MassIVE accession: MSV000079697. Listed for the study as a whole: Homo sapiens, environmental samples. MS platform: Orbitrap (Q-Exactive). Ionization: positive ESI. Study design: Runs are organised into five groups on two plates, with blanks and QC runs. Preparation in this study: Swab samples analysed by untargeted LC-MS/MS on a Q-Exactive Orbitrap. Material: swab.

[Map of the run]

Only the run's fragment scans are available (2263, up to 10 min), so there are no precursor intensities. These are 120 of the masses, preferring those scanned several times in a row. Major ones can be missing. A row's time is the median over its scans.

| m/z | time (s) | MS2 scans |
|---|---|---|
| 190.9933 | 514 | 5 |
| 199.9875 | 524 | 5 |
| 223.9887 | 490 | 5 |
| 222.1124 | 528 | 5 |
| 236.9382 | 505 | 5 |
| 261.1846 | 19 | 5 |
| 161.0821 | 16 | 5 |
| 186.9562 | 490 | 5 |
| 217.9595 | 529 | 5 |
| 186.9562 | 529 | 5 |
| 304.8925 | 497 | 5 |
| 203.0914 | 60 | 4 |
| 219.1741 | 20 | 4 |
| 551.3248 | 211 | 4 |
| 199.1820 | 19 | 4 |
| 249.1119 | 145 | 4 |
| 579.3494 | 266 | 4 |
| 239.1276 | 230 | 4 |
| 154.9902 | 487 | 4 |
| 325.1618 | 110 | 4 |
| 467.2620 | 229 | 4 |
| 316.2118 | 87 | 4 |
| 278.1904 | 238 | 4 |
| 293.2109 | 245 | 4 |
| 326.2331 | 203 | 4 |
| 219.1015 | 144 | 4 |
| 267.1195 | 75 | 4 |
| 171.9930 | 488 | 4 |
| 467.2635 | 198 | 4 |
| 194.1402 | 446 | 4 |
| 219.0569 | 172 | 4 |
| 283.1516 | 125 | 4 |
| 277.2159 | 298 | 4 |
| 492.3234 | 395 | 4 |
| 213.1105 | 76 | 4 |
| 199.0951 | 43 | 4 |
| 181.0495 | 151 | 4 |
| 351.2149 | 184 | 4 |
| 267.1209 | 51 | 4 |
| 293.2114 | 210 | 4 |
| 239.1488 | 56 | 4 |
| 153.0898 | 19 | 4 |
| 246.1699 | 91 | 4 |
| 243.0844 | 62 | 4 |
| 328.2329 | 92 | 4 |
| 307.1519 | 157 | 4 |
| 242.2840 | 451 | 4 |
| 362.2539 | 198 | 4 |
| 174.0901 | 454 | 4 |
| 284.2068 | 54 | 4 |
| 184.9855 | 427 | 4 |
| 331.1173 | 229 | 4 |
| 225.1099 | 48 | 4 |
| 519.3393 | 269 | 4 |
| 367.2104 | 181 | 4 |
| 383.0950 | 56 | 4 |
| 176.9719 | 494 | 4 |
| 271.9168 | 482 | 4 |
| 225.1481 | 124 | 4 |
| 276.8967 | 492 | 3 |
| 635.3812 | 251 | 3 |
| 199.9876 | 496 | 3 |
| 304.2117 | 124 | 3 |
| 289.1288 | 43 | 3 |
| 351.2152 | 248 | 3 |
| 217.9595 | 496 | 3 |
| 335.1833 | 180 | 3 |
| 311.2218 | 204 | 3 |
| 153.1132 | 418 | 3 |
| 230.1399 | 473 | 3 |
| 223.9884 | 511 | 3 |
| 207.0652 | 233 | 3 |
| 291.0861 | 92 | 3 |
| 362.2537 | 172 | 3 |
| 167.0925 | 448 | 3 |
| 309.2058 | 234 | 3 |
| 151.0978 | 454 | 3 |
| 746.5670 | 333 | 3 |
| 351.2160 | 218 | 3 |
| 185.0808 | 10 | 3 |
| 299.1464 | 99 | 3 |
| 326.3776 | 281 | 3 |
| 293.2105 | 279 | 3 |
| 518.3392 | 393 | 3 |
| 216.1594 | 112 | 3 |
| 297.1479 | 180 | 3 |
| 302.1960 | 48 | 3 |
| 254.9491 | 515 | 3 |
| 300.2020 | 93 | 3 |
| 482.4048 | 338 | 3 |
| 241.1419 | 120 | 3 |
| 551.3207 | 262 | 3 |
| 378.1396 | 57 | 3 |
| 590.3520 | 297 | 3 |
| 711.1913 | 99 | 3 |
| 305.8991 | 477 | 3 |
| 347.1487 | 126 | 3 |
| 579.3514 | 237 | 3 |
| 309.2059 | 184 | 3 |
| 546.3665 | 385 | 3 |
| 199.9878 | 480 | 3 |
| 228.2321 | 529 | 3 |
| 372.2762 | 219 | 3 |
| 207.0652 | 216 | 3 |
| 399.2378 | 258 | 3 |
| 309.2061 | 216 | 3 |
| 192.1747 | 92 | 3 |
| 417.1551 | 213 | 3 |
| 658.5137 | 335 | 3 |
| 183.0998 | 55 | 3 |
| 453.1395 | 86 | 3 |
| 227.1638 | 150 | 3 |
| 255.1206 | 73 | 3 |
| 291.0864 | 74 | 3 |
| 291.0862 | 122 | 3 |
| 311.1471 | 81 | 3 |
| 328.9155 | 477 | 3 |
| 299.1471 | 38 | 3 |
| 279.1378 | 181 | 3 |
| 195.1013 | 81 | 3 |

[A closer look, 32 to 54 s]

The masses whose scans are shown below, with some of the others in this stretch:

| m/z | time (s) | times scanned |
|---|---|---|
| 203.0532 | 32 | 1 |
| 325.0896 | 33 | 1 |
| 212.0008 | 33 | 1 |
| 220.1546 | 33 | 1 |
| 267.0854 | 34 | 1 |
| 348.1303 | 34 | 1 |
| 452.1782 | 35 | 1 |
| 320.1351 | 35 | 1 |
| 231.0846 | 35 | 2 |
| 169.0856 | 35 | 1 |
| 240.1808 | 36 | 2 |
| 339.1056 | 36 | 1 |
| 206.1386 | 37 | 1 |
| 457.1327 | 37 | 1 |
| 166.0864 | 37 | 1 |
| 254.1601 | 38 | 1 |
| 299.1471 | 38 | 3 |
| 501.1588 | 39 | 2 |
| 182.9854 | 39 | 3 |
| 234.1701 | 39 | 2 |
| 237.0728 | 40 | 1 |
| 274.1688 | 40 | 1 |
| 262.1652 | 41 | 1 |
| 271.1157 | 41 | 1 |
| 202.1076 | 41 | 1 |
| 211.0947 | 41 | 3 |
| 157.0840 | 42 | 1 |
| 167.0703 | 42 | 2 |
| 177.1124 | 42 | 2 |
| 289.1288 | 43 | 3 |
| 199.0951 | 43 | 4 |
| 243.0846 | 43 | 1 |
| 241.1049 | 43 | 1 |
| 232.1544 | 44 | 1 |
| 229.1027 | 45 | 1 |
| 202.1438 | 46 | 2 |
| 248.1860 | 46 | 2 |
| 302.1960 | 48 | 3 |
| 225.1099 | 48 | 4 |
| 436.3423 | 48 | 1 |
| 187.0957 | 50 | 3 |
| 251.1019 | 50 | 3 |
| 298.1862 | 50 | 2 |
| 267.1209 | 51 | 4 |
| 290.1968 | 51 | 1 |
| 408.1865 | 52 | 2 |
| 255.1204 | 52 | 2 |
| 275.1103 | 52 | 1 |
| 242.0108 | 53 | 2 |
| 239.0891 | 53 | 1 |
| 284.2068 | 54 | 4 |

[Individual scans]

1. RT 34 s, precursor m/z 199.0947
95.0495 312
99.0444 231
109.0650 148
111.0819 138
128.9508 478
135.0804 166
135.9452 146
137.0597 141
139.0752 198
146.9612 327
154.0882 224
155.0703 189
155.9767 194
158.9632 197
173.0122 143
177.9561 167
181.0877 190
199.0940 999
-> Fragments with one fitting formula: 155.0703 C8H11O3+, 135.0804 C9H11O+.

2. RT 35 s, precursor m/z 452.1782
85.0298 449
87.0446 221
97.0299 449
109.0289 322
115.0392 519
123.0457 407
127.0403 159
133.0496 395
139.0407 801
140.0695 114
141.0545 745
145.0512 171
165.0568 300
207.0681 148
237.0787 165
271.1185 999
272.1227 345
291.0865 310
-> Best ion formula, uncertain: C18H30NO12+.
Annotated peaks: 87.0446 C4H7O2+; 109.0289 C6H5O2+; 115.0392 C5H7O3+; 133.0496 C5H9O4+; 141.0545 C7H9O3+; 165.0568 C12H7N+•; 207.0681 C14H9NO+•; 237.0787 C15H11NO2+•; 271.1185 C13H19O6+; 291.0865 C15H15O6+

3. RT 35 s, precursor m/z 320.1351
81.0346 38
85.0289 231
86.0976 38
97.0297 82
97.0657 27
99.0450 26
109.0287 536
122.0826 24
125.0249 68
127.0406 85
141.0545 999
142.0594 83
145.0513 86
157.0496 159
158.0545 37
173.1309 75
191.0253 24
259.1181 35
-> Best ion formula, uncertain: C13H22NO8+. A better scan would help confirm this.
Annotated peaks: 85.0289 C4H5O2+; 109.0287 C6H5O2+; 141.0545 C7H9O3+; 157.0496 C7H9O4+

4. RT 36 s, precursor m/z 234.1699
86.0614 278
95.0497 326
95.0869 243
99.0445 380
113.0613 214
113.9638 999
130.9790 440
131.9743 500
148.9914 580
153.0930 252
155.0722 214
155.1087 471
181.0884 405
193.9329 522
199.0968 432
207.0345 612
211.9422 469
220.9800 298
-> Best ion formula, uncertain: C11H24NO4+. A better scan would help confirm this. Some main peaks are unassigned, so the spectrum may be mixed.

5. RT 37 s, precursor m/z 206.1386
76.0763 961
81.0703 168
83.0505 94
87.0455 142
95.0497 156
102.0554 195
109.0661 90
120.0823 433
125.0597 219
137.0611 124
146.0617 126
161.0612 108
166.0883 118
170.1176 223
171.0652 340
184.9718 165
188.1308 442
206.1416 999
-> Neutral losses: 2 H2O to 170.1176. Fragments with one fitting formula: 102.0554 C4H8NO2+, 76.0763 C3H10NO+.

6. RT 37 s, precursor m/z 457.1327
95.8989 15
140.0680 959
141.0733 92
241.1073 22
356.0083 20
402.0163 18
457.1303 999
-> Best ion formula, uncertain: C18H26NaO12+. Another ion of the same compound would help confirm this.

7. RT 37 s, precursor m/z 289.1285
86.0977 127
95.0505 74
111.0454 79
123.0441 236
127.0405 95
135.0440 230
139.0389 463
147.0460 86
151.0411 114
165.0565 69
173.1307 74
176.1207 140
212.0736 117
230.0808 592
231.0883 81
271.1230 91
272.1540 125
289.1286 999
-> C14H17N4O3+; most likely C14H16N4O3 as [M+H]+. No structure assigned. A better scan would help confirm this.
Annotated peaks: 123.0441 C7H7O2+; 135.0440 C8H7O2+; 139.0389 C7H7O3+; 165.0565 C12H7N+•; 230.0808 C13H12NO3+; 231.0883 C11H11N4O2+; 289.1286 C14H17N4O3+ precursor

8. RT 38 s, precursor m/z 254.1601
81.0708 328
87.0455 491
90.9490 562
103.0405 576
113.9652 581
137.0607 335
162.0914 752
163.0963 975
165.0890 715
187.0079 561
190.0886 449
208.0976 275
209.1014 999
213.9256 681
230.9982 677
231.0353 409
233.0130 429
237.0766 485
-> Ion formula C10H24NO6+; adduct and structure open. A better scan would help confirm this. Some main peaks are unassigned, so the spectrum may be mixed.

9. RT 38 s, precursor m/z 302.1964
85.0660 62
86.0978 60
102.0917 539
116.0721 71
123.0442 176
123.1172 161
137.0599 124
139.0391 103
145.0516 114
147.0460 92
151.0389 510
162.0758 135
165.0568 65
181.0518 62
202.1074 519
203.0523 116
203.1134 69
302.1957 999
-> Best ion formula, uncertain: C15H28NO5+.
Annotated peaks: 102.0917 C5H12NO+; 123.0442 C7H7O2+; 123.1172 C9H15+; 137.0599 C8H9O2+; 139.0391 C7H7O3+; 145.0516 C9H7NO+•; 151.0389 C8H7O3+; 162.0758 C6H12NO4+; 202.1074 C9H16NO4+; 302.1957 C15H28NO5+ precursor
Candidates for C15H27NO5 [M+H]+, with the chance of each: CC1(C)CC(O)CC(C)(C)N1CCOC(=O)CCC(=O)O, p=22%; CC1(C)CC(O)CC(C)(C)N1CCOC(=O)CCOC=O, p=8%; other, p=70%

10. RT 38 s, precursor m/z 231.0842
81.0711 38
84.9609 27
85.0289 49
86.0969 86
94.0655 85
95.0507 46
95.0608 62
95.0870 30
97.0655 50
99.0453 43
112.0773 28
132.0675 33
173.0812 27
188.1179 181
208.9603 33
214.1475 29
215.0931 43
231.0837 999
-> Fragments with one fitting formula: 95.0608 C5H7N2+, 94.0655 C6H8N+.

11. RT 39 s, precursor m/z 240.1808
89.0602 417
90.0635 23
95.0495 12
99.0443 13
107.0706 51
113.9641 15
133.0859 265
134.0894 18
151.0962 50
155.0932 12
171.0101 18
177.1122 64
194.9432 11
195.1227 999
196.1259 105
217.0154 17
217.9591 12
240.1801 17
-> [M+NH4]+ of C10H22O5, probably 3,6,9,12-Tetraoxatetradecan-1-ol, CCOCCOCCOCCOCCO.
Annotated peaks: 89.0602 C4H9O2+; 107.0706 C4H11O3+ from *OCCOCCO; 151.0962 C6H15O4+ from *OCCOCCOCCO; 177.1122 C8H17O4+; 195.1227 C8H19O5+; 240.1801 C10H26NO5+ precursor
Candidates for C10H22O5 [M+NH4]+, with the chance of each: 3,6,9,12-Tetraoxatetradecan-1-ol, CCOCCOCCOCCOCCO, p=73%; other, p=27%

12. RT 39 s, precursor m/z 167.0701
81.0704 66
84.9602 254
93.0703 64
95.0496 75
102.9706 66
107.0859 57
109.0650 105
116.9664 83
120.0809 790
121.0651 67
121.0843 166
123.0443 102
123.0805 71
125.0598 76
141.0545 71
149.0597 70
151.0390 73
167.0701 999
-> Fragments with one fitting formula: 141.0545 C7H9O3+, 125.0598 C7H9O2+, 123.0443 C7H7O2+, 121.0651 C8H9O+, 109.0650 C7H9O+, 107.0859 C8H11+, 95.0496 C6H7O+, 93.0703 C7H9+, 81.0704 C6H9+.

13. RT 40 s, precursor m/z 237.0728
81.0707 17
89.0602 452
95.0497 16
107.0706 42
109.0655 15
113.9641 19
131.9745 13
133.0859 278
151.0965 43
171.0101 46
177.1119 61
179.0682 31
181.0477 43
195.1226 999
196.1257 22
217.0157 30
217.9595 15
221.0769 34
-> Best ion formula, uncertain: C10H14NaO5+. Another ion of the same compound would help confirm this. Some main peaks are unassigned, so the spectrum may be mixed.

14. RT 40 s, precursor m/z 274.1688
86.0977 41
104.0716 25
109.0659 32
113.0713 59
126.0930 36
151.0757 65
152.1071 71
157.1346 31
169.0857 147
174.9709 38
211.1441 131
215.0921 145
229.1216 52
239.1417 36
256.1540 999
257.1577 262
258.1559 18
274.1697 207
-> Fragments with one fitting formula: 152.1071 C9H14NO+, 113.0713 C5H9N2O+.

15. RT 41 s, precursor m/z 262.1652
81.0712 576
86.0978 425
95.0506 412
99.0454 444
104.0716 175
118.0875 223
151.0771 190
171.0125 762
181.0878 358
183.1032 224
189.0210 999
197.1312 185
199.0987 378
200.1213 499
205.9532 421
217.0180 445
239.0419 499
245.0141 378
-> Best ion formula, uncertain: C12H24NO5+. A better scan would help confirm this.

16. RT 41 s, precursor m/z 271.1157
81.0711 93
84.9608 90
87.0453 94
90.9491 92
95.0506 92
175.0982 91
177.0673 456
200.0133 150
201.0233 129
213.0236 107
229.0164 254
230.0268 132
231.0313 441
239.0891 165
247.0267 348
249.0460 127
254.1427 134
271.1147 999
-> Neutral losses: CH4O to 239.0891.

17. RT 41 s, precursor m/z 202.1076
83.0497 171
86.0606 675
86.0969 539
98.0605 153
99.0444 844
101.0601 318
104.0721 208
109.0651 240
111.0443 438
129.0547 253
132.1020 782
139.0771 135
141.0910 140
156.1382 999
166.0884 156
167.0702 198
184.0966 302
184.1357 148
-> Ion formula C9H16NO4+; adduct and structure open.
Annotated peaks: 83.0497 C5H7O+; 86.0606 C4H8NO+; 86.0969 C5H12N+; 98.0605 C5H8NO+; 99.0444 C5H7O2+; 101.0601 C5H9O2+; 109.0651 C7H9O+; 111.0443 C6H7O2+; 129.0547 C6H9O3+; 132.1020 C6H14NO2+; 141.0910 C8H13O2+; 167.0702 C9H11O3+; 184.0966 C9H14NO3+

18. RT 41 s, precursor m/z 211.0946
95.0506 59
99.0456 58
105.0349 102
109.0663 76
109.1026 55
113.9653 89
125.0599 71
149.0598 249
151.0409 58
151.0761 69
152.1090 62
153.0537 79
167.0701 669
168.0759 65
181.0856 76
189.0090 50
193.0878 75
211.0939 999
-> Best ion formula, uncertain: C9H16NaO4+. A better scan would help confirm this.

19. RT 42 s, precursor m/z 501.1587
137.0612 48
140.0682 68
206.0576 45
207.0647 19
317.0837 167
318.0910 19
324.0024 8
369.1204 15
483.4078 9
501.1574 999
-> Tentatively COc1cc(OC)c(OC2OC(COC3OCC(O)(CO)C3O)C(O)C(O)C2O)c(OC)c1 or a related isomer (C20H30O13, [M+Na]+).
Annotated peaks: 206.0576 C11H10O4+•; 207.0647 C11H11O4+; 317.0837 C11H18NaO9+; 501.1574 C20H30NaO13+ precursor

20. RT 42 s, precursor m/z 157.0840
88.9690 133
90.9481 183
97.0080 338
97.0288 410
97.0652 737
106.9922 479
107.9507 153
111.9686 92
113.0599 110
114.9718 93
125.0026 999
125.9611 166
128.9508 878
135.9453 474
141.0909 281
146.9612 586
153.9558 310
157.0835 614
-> Best ion formula, uncertain: C6H14NaO3+. The call may need more than this one scan. Some main peaks are unassigned, so the spectrum may be mixed.

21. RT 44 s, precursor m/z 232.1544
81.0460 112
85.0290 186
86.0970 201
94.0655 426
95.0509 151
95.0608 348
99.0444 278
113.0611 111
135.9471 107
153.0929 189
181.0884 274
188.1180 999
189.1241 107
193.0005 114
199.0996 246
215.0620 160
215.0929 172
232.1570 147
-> Best ion formula, uncertain: C11H22NO4+. Some main peaks are unassigned, so the spectrum may be mixed.

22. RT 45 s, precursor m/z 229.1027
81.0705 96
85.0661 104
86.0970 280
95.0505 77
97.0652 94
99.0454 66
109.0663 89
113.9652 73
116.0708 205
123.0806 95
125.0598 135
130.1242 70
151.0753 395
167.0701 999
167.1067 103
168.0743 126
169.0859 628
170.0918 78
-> Fragments with one fitting formula: 116.0708 C5H10NO2+, 97.0652 C6H9O+, 86.0970 C5H12N+, 81.0705 C6H9+. Often a marker: 86.0970 (leucine or isoleucine immonium); isomers are possible.

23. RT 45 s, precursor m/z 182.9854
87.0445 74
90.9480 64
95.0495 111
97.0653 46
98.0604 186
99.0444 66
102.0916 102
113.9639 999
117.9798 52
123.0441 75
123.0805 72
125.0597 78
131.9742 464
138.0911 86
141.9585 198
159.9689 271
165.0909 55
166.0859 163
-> Likely iron adduct ion: FeC5H7N2O2+. A better scan would help confirm this.

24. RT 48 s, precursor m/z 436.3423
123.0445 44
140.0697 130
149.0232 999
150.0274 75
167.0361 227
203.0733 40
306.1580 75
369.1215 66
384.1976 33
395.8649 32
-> C26H46NO4+; most likely C26H42O4 as [M+NH4]+. No structure assigned.
Annotated peaks: 123.0445 C7H7O2+; 149.0232 C8H5O3+
Candidates for C26H42O4 [M+NH4]+, with the chance of each: Dinonyl phthalate, CCCCCCCCCOC(=O)c1ccccc1C(=O)OCCCCCCCCC, p=10%; dinonan-2-yl benzene-1,3-dicarboxylate, CCCCCCCC(C)OC(=O)c1cccc(C(=O)OC(C)CCCCCCC)c1, p=3%; Di(2,6-dimethyl-4-heptyl) phthalate, CC(C)CC(CC(C)C)OC(=O)c1ccccc1C(=O)OC(CC(C)C)CC(C)C, p=3%; other, p=84%

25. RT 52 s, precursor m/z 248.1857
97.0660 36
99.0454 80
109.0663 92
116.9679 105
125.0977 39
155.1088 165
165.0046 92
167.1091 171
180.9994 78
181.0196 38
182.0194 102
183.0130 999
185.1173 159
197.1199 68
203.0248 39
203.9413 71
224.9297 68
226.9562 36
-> Best ion formula, uncertain: C12H26NO4+. A better scan would help confirm this. Some main peaks are unassigned, so the spectrum may be mixed.

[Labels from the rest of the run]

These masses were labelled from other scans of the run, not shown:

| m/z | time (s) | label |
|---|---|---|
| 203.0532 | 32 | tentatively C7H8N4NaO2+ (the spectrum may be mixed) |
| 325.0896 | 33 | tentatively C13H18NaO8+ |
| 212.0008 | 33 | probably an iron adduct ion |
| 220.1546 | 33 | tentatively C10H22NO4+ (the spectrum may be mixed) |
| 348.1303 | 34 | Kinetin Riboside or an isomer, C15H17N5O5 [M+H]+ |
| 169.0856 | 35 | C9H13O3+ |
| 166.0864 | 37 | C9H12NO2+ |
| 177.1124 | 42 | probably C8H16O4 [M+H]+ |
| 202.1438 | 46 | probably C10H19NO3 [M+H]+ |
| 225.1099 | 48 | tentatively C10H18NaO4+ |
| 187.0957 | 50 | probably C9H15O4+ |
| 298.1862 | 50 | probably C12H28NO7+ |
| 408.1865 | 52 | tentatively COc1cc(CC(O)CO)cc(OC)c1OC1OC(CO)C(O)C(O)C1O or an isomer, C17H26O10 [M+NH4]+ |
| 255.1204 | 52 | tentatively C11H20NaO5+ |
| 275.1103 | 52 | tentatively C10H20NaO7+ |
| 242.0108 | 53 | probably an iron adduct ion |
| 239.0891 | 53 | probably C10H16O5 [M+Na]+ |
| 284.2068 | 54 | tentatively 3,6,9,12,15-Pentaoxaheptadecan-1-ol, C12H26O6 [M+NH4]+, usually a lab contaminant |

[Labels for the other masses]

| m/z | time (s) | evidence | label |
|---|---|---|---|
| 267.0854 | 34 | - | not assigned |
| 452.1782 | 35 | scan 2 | tentatively C18H30NO12+ |
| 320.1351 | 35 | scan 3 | tentatively C13H22NO8+ |
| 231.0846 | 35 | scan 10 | not assigned |
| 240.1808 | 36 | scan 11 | likely 3,6,9,12-Tetraoxatetradecan-1-ol, C10H22O5 [M+NH4]+, usually a lab contaminant |
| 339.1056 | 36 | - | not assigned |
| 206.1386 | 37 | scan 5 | not assigned |
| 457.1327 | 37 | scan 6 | tentatively C18H26NaO12+ |
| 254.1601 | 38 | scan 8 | probably C10H24NO6+ (the spectrum may be mixed) |
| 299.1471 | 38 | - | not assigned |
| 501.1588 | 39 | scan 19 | tentatively COc1cc(OC)c(OC2OC(COC3OCC(O)(CO)C3O)C(O)C(O)C2O)c(OC)c1 or an isomer, C20H30O13 [M+Na]+ |
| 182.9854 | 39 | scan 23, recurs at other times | probably an iron adduct ion (perhaps background, or a peak's tail) |
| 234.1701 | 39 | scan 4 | tentatively C11H24NO4+ (the spectrum may be mixed) |
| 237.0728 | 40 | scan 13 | tentatively C10H14NaO5+ (the spectrum may be mixed) |
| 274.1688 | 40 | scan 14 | not assigned |
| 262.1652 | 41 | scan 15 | tentatively C12H24NO5+ |
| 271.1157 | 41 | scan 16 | not assigned |
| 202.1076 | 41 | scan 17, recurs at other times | C9H16NO4+ (perhaps background, or a peak's tail) |
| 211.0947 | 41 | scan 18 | tentatively C9H16NaO4+ |
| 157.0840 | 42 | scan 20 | tentatively C6H14NaO3+ (the spectrum may be mixed) |
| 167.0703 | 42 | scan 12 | not assigned |
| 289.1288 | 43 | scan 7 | probably C14H16N4O3 [M+H]+ |
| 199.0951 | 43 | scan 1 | not assigned |
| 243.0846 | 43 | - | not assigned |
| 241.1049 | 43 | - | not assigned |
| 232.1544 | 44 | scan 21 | tentatively C11H22NO4+ (the spectrum may be mixed) |
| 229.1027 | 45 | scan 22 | not assigned |
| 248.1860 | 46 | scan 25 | tentatively C12H26NO4+ (the spectrum may be mixed) |
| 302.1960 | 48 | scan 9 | tentatively C15H28NO5+ |
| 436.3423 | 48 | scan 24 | probably C26H42O4 [M+NH4]+ |
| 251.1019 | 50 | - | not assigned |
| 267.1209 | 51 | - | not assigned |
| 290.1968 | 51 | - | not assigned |